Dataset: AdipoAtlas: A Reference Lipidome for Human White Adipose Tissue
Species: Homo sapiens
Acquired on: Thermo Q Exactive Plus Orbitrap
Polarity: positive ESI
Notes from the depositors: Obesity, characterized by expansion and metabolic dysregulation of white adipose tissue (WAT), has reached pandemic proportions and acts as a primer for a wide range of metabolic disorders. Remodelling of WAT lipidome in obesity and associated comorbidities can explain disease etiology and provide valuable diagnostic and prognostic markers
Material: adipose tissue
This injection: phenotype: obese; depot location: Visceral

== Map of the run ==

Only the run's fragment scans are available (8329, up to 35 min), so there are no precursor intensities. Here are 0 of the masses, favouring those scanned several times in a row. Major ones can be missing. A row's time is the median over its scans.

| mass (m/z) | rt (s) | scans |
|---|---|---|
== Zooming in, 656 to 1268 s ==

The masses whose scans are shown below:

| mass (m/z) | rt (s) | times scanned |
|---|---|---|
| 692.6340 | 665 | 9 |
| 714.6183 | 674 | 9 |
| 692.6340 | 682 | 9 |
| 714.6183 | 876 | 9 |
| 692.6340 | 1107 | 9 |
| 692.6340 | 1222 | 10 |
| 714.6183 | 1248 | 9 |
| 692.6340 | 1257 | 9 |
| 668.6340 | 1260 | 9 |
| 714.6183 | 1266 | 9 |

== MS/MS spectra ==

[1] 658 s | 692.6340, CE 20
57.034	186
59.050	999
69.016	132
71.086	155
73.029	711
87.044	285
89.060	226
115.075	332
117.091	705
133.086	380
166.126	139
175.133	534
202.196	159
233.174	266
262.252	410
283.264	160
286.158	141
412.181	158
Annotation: Best ion formula, uncertain: C47H82NO2+.
Assigned peaks:
- m/z 57.034 C3H5O+
- m/z 59.050 C3H7O+
- m/z 71.086 C5H11+
- m/z 73.029 C3H5O2+
- m/z 87.044 C4H7O2+
- m/z 115.075 C6H11O2+
- m/z 117.091 C6H13O2+
- m/z 262.252 C18H32N+
- m/z 283.264 C18H35O2+

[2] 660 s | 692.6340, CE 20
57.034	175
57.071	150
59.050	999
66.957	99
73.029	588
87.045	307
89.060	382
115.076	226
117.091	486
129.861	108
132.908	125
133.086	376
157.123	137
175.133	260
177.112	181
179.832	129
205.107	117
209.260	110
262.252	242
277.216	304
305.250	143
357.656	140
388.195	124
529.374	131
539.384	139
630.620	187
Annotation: Best ion formula, uncertain: C47H82NO2+. This scan alone may not settle the call.
Assigned peaks:
- m/z 57.034 C3H5O+
- m/z 57.071 C4H9+
- m/z 59.050 C3H7O+
- m/z 73.029 C3H5O2+
- m/z 87.045 C4H7O2+
- m/z 115.076 C6H11O2+
- m/z 117.091 C6H13O2+
- m/z 157.123 C9H17O2+
- m/z 262.252 C18H32N+
- m/z 277.216 C18H29O2+
- m/z 305.250 C20H33O2+

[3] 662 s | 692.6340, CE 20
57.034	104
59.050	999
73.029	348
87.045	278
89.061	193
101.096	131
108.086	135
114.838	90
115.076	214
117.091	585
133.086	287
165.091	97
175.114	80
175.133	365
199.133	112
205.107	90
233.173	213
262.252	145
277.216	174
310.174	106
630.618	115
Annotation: Best ion formula, uncertain: C47H82NO2+.
Assigned peaks:
- m/z 57.034 C3H5O+
- m/z 59.050 C3H7O+
- m/z 73.029 C3H5O2+
- m/z 87.045 C4H7O2+
- m/z 101.096 C6H13O+
- m/z 115.076 C6H11O2+
- m/z 117.091 C6H13O2+
- m/z 165.091 C10H13O2+
- m/z 262.252 C18H32N+
- m/z 277.216 C18H29O2+
Candidates for C47H78O2 [M+NH4]+, with the chance of each:
- CCCCCC=CCC=CCC=CCCCCC(=O)OC1CCC2(C)C(=CCC3C2CCC2(C)C(C(C)CCC(CC)C(C)C)CCC32)C1 (6%)
- CCCCCC=CCC=CCC=CCC=CCCCC(=O)OC1CCC2(C)C(CCC3C2CCC2(C)C(C(C)CCCC(C)C)CCC32)C1 (5%)
- not listed (89%)

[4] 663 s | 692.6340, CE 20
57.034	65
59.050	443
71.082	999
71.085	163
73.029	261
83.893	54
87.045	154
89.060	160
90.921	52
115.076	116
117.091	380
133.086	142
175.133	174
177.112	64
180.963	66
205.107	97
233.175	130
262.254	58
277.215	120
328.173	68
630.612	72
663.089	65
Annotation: Best ion formula, uncertain: C47H82NO2+.
Assigned peaks:
- m/z 57.034 C3H5O+
- m/z 59.050 C3H7O+
- m/z 71.085 C5H11+
- m/z 73.029 C3H5O2+
- m/z 87.045 C4H7O2+
- m/z 115.076 C6H11O2+
- m/z 117.091 C6H13O2+
- m/z 262.254 C18H32N+
- m/z 277.215 C18H29O2+
Candidates for C47H78O2 [M+NH4]+, with the chance of each:
- CCC=CCC=CCC=CCCCCCCCCC(=O)OC1CCC2(C)C(=CCC3C2CCC2(C)C(C(C)CCC(C)C(C)C)CCC32)C1 (4%)
- CCCCCC=CCC=CCC=CCCCCC(=O)OC1CCC2(C)C(=CCC3C2CCC2(C)C(C(C)CCC(CC)C(C)C)CCC32)C1 (3%)
- not listed (93%)

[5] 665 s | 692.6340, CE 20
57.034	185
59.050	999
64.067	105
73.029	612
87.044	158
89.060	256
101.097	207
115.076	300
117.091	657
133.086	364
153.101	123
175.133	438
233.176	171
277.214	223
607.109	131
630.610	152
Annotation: Best ion formula, uncertain: C47H82NO2+.
Assigned peaks:
- m/z 57.034 C3H5O+
- m/z 59.050 C3H7O+
- m/z 73.029 C3H5O2+
- m/z 87.044 C4H7O2+
- m/z 101.097 C6H13O+
- m/z 115.076 C6H11O2+
- m/z 117.091 C6H13O2+
- m/z 277.214 C18H29O2+
Candidates for C47H78O2 [M+NH4]+, with the chance of each:
- CCCCCC=CCC=CCC=CCCCCC(=O)OC1CCC2(C)C(=CCC3C2CCC2(C)C(C(C)CCC(CC)C(C)C)CCC32)C1 (6%)
- CCCCCC=CCC=CCC=CCC=CCCCC(=O)OC1CCC2(C)C(CCC3C2CCC2(C)C(C(C)CCCC(C)C)CCC32)C1 (5%)
- not listed (89%)

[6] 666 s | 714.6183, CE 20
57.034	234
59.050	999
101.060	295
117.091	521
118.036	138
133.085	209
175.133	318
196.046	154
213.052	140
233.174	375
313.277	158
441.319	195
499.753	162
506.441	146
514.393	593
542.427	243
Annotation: Best ion formula, uncertain: C47H81NNaO2+. This ion alone may not settle the call.
Assigned peaks:
- m/z 57.034 C3H5O+
- m/z 59.050 C3H7O+
- m/z 101.060 C5H9O2+
- m/z 117.091 C6H13O2+

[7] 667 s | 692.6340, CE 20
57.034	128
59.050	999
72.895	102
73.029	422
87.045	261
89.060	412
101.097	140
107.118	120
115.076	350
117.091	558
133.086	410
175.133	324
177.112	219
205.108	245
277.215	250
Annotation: Best ion formula, uncertain: C47H82NO2+.
Assigned peaks:
- m/z 57.034 C3H5O+
- m/z 59.050 C3H7O+
- m/z 73.029 C3H5O2+
- m/z 87.045 C4H7O2+
- m/z 101.097 C6H13O+
- m/z 115.076 C6H11O2+
- m/z 117.091 C6H13O2+
- m/z 277.215 C18H29O2+

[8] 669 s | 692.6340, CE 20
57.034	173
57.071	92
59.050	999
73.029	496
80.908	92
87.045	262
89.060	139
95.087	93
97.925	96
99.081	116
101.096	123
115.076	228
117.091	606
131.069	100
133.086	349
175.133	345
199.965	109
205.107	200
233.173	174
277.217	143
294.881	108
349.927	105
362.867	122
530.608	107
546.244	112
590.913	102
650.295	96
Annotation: Best ion formula, uncertain: C47H82NO2+.
Assigned peaks:
- m/z 57.034 C3H5O+
- m/z 57.071 C4H9+
- m/z 59.050 C3H7O+
- m/z 73.029 C3H5O2+
- m/z 87.045 C4H7O2+
- m/z 95.087 C7H11+
- m/z 99.081 C6H11O+
- m/z 101.096 C6H13O+
- m/z 115.076 C6H11O2+
- m/z 117.091 C6H13O2+
- m/z 277.217 C18H29O2+
Candidates for C47H78O2 [M+NH4]+, with the chance of each:
- CCCCCC=CCC=CCC=CCCCCC(=O)OC1CCC2(C)C(=CCC3C2CCC2(C)C(C(C)CCC(CC)C(C)C)CCC32)C1 (6%)
- CCCCCC=CCC=CCC=CCC=CCCCC(=O)OC1CCC2(C)C(CCC3C2CCC2(C)C(C(C)CCCC(C)C)CCC32)C1 (5%)
- not listed (89%)

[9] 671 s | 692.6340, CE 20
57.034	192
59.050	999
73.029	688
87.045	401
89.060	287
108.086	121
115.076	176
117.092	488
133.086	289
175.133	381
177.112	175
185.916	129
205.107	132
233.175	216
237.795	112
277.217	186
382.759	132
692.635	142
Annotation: Best ion formula, uncertain: C47H82NO2+.
Assigned peaks:
- m/z 57.034 C3H5O+
- m/z 59.050 C3H7O+
- m/z 73.029 C3H5O2+
- m/z 87.045 C4H7O2+
- m/z 115.076 C6H11O2+
- m/z 117.092 C6H13O2+
- m/z 277.217 C18H29O2+
- m/z 692.635 precursor

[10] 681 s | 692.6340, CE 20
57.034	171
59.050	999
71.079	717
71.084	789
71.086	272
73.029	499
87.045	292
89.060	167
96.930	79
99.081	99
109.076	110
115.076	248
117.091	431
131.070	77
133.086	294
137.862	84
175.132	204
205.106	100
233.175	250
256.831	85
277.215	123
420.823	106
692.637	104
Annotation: Best ion formula, uncertain: C47H82NO2+.
Assigned peaks:
- m/z 57.034 C3H5O+
- m/z 59.050 C3H7O+
- m/z 71.086 C5H11+
- m/z 73.029 C3H5O2+
- m/z 87.045 C4H7O2+
- m/z 99.081 C6H11O+
- m/z 115.076 C6H11O2+
- m/z 117.091 C6H13O2+
- m/z 277.215 C18H29O2+
- m/z 692.637 precursor
Candidates for C47H78O2 [M+NH4]+, with the chance of each:
- CCC=CCC=CCC=CCCCCCCCCC(=O)OC1CCC2(C)C(=CCC3C2CCC2(C)C(C(C)CCC(C)C(C)C)CCC32)C1 (4%)
- CCCCCC=CCC=CCC=CCCCCC(=O)OC1CCC2(C)C(=CCC3C2CCC2(C)C(C(C)CCC(CC)C(C)C)CCC32)C1 (3%)
- not listed (93%)

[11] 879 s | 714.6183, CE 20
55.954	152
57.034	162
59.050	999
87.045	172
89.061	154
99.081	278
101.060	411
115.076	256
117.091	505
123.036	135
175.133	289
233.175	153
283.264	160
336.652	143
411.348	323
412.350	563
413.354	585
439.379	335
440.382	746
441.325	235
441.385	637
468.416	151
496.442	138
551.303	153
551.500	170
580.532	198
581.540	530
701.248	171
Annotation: Best ion formula, uncertain: C47H81NNaO2+. This ion alone may not settle the call.
Assigned peaks:
- m/z 57.034 C3H5O+
- m/z 59.050 C3H7O+
- m/z 87.045 C4H7O2+
- m/z 99.081 C6H11O+
- m/z 101.060 C5H9O2+
- m/z 115.076 C6H11O2+
- m/z 117.091 C6H13O2+
- m/z 283.264 C18H35O2+
- m/z 440.382 C28H51NNaO+

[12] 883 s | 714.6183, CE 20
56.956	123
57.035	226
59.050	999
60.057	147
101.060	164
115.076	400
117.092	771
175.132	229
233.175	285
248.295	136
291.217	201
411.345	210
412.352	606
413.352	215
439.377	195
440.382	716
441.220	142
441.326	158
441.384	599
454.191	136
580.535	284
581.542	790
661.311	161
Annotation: Best ion formula, uncertain: C47H81NNaO2+. This ion alone may not settle the call.
Assigned peaks:
- m/z 57.035 C3H5O+
- m/z 59.050 C3H7O+
- m/z 101.060 C5H9O2+
- m/z 115.076 C6H11O2+
- m/z 117.092 C6H13O2+
- m/z 412.352 C26H47NNaO+
- m/z 440.382 C28H51NNaO+

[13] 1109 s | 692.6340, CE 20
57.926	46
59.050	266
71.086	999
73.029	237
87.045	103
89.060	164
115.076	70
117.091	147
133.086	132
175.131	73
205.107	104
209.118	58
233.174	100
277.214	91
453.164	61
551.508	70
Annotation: Best ion formula, uncertain: C47H82NO2+.
Assigned peaks:
- m/z 59.050 C3H7O+
- m/z 71.086 C5H11+
- m/z 73.029 C3H5O2+
- m/z 87.045 C4H7O2+
- m/z 115.076 C6H11O2+
- m/z 117.091 C6H13O2+
- m/z 277.214 C18H29O2+

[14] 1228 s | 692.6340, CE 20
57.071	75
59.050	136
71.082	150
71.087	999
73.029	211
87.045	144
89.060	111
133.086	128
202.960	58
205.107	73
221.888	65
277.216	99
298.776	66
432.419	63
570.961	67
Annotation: Probably CE 20:3, C47H78O2, as [M+NH4]+. This scan alone may not settle the call.
Assigned peaks:
- m/z 57.071 C4H9+
- m/z 59.050 C3H7O+
- m/z 71.087 C5H11+
- m/z 73.029 C3H5O2+
- m/z 87.045 C4H7O2+
- m/z 277.216 C18H29O2+
- m/z 432.419 C29H54NO+

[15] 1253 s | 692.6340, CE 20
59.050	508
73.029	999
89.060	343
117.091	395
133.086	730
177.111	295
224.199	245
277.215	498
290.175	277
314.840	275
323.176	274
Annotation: Best ion formula, uncertain: C47H82NO2+.
Assigned peaks:
- m/z 59.050 C3H7O+
- m/z 73.029 C3H5O2+
- m/z 117.091 C6H13O2+
- m/z 224.199 C14H26NO+
- m/z 277.215 C18H29O2+

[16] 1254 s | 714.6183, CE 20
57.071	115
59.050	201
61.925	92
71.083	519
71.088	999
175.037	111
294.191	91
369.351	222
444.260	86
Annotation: Best ion formula, uncertain: C49H80NO2+. This scan alone may not settle the call. Some main peaks are unassigned, so the spectrum may be mixed.

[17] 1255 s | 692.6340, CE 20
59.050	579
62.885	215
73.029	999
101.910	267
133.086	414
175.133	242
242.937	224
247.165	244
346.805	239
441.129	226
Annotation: Best ion formula, uncertain: C47H82NO2+. This scan alone may not settle the call.

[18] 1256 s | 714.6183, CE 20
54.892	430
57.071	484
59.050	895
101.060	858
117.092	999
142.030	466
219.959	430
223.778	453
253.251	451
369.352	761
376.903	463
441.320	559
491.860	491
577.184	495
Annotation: Best ion formula, uncertain: C49H80NO2+. This scan alone may not settle the call.
Assigned peaks:
- m/z 57.071 C4H9+
- m/z 59.050 C3H7O+
- m/z 101.060 C5H9O2+
- m/z 117.092 C6H13O2+
- m/z 253.251 C17H33O+
- m/z 369.352 C27H45+

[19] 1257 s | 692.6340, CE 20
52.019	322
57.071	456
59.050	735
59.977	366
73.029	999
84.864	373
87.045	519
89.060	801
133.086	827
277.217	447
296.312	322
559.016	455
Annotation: Best ion formula, uncertain: C47H82NO2+. This scan alone may not settle the call.
Assigned peaks:
- m/z 57.071 C4H9+
- m/z 59.050 C3H7O+
- m/z 73.029 C3H5O2+
- m/z 87.045 C4H7O2+
- m/z 277.217 C18H29O2+

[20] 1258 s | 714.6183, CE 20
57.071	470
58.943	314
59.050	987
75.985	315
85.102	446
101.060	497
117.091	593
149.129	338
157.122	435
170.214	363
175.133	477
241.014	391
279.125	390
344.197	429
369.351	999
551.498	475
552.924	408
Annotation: Best ion formula, uncertain: C49H80NO2+. This scan alone may not settle the call.
Assigned peaks:
- m/z 57.071 C4H9+
- m/z 59.050 C3H7O+
- m/z 85.102 C6H13+
- m/z 101.060 C5H9O2+
- m/z 117.091 C6H13O2+
- m/z 157.122 C9H17O2+
- m/z 369.351 C27H45+

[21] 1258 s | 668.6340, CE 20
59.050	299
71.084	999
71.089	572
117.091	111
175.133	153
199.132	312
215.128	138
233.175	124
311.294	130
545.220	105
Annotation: Best ion formula, uncertain: C45H82NO2+.
Assigned peaks:
- m/z 59.050 C3H7O+
- m/z 71.084 C5H11+
- m/z 117.091 C6H13O2+
- m/z 311.294 C20H39O2+

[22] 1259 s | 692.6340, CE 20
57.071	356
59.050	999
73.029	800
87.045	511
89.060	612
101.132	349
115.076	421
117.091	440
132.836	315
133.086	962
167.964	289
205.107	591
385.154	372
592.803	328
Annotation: Best ion formula, uncertain: C47H82NO2+.
Assigned peaks:
- m/z 57.071 C4H9+
- m/z 59.050 C3H7O+
- m/z 73.029 C3H5O2+
- m/z 87.045 C4H7O2+
- m/z 101.132 C7H17+
- m/z 115.076 C6H11O2+
- m/z 117.091 C6H13O2+

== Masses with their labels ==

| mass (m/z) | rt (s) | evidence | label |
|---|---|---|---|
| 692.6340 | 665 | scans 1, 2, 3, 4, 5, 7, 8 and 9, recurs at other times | tentatively C47H82NO2+ (perhaps background, or a peak's tail) |
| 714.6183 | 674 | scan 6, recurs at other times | tentatively C47H81NNaO2+ (perhaps background, or a peak's tail) |
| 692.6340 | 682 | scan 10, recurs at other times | tentatively C47H82NO2+ (perhaps background, or a peak's tail) |
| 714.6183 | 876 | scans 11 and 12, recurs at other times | tentatively C47H81NNaO2+ (perhaps background, or a peak's tail) |
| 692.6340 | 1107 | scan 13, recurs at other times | tentatively C47H82NO2+ (perhaps background, or a peak's tail) |
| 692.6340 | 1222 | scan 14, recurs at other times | likely CE 20:3, C47H78O2 [M+NH4]+ (perhaps background, or a peak's tail) |
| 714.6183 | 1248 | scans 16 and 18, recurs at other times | tentatively C49H80NO2+ (the spectrum may be mixed) (perhaps background, or a peak's tail) |
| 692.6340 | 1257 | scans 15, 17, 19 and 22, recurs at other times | tentatively C47H82NO2+ (perhaps background, or a peak's tail) |
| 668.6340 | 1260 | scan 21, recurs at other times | tentatively C45H82NO2+ (perhaps background, or a peak's tail) |
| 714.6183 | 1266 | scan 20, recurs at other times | tentatively C49H80NO2+ (perhaps background, or a peak's tail) |